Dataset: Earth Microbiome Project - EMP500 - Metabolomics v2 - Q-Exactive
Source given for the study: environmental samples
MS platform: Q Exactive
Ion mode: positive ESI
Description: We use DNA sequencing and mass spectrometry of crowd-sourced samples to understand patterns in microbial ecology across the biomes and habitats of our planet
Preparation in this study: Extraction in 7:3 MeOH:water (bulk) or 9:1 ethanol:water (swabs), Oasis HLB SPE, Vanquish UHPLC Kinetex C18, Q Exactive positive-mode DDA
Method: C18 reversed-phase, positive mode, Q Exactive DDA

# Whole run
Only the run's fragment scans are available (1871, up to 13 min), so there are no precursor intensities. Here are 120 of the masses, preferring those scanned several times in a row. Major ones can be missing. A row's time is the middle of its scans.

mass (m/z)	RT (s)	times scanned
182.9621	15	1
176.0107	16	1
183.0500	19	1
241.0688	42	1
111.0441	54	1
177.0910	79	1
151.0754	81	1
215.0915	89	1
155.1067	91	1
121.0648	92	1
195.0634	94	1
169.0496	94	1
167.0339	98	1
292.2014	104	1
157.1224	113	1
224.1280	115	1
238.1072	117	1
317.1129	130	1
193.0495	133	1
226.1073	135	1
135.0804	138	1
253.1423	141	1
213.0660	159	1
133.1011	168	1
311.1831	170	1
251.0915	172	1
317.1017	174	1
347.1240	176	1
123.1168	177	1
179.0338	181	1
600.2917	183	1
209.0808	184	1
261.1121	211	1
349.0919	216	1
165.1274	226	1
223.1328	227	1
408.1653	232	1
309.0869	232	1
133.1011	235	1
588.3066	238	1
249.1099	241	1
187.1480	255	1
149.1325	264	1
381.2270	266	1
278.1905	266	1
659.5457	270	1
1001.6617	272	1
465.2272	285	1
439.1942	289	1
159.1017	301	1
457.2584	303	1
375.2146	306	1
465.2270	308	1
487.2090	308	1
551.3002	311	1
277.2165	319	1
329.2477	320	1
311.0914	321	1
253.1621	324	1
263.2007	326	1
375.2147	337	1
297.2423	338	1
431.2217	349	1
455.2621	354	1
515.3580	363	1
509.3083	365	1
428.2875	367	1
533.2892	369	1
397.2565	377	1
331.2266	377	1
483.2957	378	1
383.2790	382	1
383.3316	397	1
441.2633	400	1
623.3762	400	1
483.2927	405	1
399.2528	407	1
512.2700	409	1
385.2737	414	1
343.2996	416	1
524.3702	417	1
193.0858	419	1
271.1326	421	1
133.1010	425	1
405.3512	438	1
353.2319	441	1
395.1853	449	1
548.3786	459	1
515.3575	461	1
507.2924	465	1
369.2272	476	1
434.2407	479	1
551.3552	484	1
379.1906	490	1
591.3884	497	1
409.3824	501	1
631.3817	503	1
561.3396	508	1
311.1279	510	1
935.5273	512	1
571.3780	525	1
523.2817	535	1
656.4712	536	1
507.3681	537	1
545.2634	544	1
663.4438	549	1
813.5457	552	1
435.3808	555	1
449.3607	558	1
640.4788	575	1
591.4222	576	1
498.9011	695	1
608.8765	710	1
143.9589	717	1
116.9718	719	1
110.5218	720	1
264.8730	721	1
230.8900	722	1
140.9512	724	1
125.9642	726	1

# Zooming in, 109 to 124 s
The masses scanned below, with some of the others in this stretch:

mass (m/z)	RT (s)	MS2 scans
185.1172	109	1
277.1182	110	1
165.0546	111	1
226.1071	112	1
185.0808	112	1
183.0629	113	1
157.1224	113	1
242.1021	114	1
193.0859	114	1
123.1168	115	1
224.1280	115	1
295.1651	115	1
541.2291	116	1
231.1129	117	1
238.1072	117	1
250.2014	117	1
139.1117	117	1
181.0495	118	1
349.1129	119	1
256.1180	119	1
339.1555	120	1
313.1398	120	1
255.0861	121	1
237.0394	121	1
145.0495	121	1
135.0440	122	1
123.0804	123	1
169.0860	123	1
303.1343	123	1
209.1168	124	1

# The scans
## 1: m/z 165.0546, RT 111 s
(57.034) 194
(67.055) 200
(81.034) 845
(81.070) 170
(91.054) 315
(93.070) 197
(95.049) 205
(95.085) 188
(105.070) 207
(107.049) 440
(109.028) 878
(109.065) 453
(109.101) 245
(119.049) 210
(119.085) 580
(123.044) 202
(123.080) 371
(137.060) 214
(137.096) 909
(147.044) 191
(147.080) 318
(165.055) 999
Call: Ion formula C9H9O3+; adduct and structure open. Possibly formed in the source. Estimated probability 1.00.

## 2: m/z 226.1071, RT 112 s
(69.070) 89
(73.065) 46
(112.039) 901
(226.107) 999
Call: Ion formula probably C11H16NO4+. Estimated probability 0.79.

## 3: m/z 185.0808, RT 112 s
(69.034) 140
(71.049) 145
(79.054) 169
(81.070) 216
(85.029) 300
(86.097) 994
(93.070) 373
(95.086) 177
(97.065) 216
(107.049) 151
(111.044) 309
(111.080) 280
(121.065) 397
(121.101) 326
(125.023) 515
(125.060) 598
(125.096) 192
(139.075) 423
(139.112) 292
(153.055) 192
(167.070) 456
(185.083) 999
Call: Precursor loses H2O to 167.070, CH2O2 to 139.075, C2H4O2 to 125.060, CH2O2 + H2O to 121.065. Low-mass fragments fit 139.075 C8H11O2+, 125.060 C7H9O2+, 125.023 C6H5O3+, 121.065 C8H9O+, 93.070 C7H9+.

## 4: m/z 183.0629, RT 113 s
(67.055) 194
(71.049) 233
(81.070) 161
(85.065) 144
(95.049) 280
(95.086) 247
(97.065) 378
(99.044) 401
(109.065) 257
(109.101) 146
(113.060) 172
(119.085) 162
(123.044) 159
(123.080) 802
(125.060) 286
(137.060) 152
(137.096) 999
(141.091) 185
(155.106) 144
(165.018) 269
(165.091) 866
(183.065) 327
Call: Ion formula probably C7H12NaO4+. This ion alone may not settle the call.

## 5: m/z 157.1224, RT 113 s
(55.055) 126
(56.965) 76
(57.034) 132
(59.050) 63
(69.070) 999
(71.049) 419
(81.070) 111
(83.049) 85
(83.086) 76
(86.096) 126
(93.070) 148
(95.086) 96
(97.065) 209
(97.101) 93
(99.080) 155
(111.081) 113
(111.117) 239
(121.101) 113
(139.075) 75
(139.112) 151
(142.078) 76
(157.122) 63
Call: Precursor loses H2O to 139.112, CH2O2 to 111.117, C2H6O to 111.081. Low-mass fragments fit 111.117 C8H15+, 99.080 C6H11O+, 97.065 C6H9O+, 71.049 C4H7O+, 69.070 C5H9+.

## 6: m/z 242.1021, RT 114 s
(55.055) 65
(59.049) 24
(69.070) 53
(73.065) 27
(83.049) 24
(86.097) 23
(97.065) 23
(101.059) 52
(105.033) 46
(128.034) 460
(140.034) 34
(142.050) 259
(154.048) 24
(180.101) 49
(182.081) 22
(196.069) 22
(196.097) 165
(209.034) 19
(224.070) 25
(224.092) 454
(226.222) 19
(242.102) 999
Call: Ion C11H16NO5+, likely [M+H]+ of C11H15NO5; structure open. Estimated probability 0.82.

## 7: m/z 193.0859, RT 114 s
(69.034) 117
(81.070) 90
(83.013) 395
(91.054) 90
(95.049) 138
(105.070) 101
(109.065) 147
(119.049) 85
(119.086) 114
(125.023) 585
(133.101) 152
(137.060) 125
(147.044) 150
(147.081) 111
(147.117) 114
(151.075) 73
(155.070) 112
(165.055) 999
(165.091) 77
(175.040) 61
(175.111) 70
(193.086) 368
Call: Ion formula C11H13O3+; adduct and structure open. Estimated probability 1.00.

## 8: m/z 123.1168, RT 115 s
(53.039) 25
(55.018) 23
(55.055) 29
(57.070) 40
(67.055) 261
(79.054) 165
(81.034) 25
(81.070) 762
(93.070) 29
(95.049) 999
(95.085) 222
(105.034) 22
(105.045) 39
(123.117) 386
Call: Ion formula C9H15+; adduct and structure open. Estimated probability 0.98.

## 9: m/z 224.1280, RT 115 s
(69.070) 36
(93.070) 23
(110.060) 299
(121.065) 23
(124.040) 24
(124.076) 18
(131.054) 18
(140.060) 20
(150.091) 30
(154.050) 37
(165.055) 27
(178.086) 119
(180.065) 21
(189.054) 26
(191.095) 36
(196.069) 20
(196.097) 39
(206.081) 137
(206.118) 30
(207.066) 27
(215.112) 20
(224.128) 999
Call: Ion formula C12H18NO3+; adduct and structure open. Estimated probability 0.99.

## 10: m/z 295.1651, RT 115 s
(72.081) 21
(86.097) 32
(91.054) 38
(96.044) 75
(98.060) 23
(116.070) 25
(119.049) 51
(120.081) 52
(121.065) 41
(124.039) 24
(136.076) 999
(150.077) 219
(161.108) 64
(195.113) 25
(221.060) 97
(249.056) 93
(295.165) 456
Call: Ion C15H23N2O4+, likely [M+H]+ of C15H22N2O4; structure open. Estimated probability 0.96. Class: Carboxylic acids and derivatives.
Ranked candidates for C15H22N2O4 [M+H]+: H-Tyr-Ile-OH, CCC(C)C(NC(=O)C(N)Cc1ccc(O)cc1)C(=O)O, p=0.23 | H-Tyr-Leu-OH, CC(C)CC(NC(=O)C(N)Cc1ccc(O)cc1)C(=O)O, p=0.12 | not listed, p=0.65

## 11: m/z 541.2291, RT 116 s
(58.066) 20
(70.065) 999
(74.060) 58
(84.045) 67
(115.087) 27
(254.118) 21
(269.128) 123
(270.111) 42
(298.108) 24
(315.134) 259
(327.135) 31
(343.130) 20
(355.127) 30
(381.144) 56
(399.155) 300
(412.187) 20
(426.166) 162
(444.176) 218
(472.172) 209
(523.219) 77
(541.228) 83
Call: Ion C27H33N4O8+, likely [M+H]+ of C27H32N4O8; structure open. Estimated probability 0.98. Class: Carboxylic acids and derivatives.
Ranked candidates for C27H32N4O8 [M+H]+: CC(O)C1NC(=O)C(NC(=O)C2CCCN2)Cc2ccc(O)c(c2)Oc2ccc(cc2)CC(C(=O)O)NC1=O (in silico), p=0.12 | not listed, p=0.88

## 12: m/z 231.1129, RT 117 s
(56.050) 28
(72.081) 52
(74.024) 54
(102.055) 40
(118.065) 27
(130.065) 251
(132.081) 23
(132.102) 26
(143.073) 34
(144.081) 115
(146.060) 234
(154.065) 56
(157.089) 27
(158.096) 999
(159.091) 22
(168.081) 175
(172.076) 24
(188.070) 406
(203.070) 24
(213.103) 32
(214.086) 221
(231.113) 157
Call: Putatively Tetrahydroharman-3-carboxylic acid (C13H14N2O2, [M+H]+): CC1NC(C(=O)O)Cc2c1[nH]c1ccccc21. Class: Harmala alkaloids.

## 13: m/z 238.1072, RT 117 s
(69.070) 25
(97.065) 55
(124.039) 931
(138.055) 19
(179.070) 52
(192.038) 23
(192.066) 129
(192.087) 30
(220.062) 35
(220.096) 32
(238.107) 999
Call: Ion formula C12H16NO4+; adduct and structure open. Estimated probability 0.96.

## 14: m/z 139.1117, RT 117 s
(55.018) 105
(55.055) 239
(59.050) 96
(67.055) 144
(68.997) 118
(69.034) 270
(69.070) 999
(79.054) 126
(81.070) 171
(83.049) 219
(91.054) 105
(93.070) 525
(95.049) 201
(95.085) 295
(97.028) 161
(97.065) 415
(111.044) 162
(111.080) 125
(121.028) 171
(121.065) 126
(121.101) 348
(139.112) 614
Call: Ion formula C9H15O+; adduct and structure open. Estimated probability 1.00.

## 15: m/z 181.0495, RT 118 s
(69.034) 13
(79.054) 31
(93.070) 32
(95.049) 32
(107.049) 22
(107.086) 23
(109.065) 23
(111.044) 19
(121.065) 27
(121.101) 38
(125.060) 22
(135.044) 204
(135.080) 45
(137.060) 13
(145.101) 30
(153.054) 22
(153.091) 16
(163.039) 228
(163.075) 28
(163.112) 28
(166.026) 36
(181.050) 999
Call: Ion formula C9H9O4+; adduct and structure open. Estimated probability 1.00.

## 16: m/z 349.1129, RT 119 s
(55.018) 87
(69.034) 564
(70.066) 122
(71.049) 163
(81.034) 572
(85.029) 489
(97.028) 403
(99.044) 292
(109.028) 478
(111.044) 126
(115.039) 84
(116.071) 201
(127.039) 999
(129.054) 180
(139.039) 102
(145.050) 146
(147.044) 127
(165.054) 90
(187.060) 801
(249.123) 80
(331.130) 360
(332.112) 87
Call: Precursor ion composition C14H21O10+; no structure assigned.

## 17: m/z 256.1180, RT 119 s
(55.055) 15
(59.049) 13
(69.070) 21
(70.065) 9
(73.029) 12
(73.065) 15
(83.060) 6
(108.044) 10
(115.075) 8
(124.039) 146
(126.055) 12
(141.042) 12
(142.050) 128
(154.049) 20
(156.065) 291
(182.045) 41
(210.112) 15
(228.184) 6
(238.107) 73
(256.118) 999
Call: Ion C12H18NO5+, likely [M+H]+ of C12H17NO5; structure open. Estimated probability 0.74. Class: Carboxylic acids and derivatives.

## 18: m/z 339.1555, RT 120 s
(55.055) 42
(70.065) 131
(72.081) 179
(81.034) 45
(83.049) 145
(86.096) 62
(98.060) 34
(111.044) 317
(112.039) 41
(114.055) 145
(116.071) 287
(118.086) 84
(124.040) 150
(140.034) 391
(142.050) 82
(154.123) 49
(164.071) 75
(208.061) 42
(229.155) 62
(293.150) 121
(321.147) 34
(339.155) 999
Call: Ion formula probably C16H23N2O6+. Estimated probability 0.63.

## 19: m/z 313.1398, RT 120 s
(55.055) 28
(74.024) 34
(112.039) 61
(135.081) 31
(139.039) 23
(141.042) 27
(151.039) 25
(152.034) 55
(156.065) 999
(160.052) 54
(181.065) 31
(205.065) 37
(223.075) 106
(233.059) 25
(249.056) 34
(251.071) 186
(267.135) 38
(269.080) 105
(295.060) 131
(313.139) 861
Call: Tentative formulas, best first: C14H21N2O6+ 0.45. Low-mass fragments fit 156.065 C7H10NO3+, 112.039 C5H6NO2+.

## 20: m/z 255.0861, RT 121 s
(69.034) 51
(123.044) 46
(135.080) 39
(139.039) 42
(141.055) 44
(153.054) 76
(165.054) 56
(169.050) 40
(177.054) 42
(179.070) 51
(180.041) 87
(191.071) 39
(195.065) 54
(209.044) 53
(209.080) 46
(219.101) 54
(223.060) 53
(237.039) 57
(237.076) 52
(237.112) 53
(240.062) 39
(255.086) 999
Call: Ion formula C12H15O6+; adduct and structure open. Estimated probability 0.97.
Ranked candidates for C12H14O6 [M+H]+: COC1=C(OC)C(=O)C(CCC(=O)O)=C(C)C1=O, p=0.06 | C=CC12OC3(C)OC4C5OC(C)(OC41)OC2C5O3, p=0.04 | not listed, p=0.90

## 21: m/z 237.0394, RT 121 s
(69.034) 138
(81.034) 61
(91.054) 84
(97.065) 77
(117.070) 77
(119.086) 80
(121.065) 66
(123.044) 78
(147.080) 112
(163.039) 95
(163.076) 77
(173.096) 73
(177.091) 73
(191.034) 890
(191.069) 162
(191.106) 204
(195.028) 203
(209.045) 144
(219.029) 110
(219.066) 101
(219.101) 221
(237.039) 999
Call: Ion formula C11H9O6+; adduct and structure open. Estimated probability 0.99.

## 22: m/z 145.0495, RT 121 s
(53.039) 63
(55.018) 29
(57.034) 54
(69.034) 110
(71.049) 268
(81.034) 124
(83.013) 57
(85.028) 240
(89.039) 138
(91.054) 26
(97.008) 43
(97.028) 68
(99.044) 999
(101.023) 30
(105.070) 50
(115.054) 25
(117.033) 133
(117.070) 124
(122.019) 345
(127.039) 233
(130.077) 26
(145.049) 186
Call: Ion formula C6H9O4+; adduct and structure open. Estimated probability 1.00.

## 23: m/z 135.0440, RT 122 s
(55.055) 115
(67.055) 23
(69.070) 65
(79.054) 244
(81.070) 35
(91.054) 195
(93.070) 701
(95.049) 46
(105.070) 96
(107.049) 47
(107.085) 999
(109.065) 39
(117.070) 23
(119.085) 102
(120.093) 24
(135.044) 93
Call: Ion formula C8H7O2+; adduct and structure open. Some main peaks are unassigned, so the spectrum may be mixed.

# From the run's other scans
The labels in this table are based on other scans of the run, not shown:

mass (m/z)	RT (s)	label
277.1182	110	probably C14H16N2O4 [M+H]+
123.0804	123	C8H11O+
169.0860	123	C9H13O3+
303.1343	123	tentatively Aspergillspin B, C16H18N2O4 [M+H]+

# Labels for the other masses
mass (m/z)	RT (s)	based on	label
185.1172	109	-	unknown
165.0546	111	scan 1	C9H9O3+
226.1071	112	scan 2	tentatively C11H16NO4+
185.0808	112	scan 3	unknown
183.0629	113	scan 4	tentatively C7H12NaO4+
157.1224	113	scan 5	unknown
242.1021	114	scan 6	probably C11H15NO5 [M+H]+
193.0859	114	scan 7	C11H13O3+
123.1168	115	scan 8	C9H15+
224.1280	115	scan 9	C12H18NO3+
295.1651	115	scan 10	probably C15H22N2O4 [M+H]+
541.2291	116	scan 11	probably C27H32N4O8 [M+H]+
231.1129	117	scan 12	putatively Tetrahydroharman-3-carboxylic acid, C13H14N2O2 [M+H]+
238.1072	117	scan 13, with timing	probably [M+H-H2O]+ of the molecule that gives 256.1180 (C12H17NO5)
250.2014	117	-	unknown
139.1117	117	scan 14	C9H15O+
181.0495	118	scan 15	C9H9O4+
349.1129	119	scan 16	C14H21O10+
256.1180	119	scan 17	probably C12H17NO5 [M+H]+
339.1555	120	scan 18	tentatively C16H23N2O6+
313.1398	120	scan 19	unknown
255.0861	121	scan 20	C12H15O6+
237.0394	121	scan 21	C11H9O6+
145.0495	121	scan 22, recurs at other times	C6H9O4+ (perhaps background, or a peak's tail)
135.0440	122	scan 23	probably C8H7O2+ (the spectrum may be mixed)
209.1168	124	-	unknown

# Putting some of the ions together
- At 119 s, 2 masses probably come from one molecule, C12H17NO5: 256.1180 [M+H]+ and 238.1072 [M+H-H2O]+.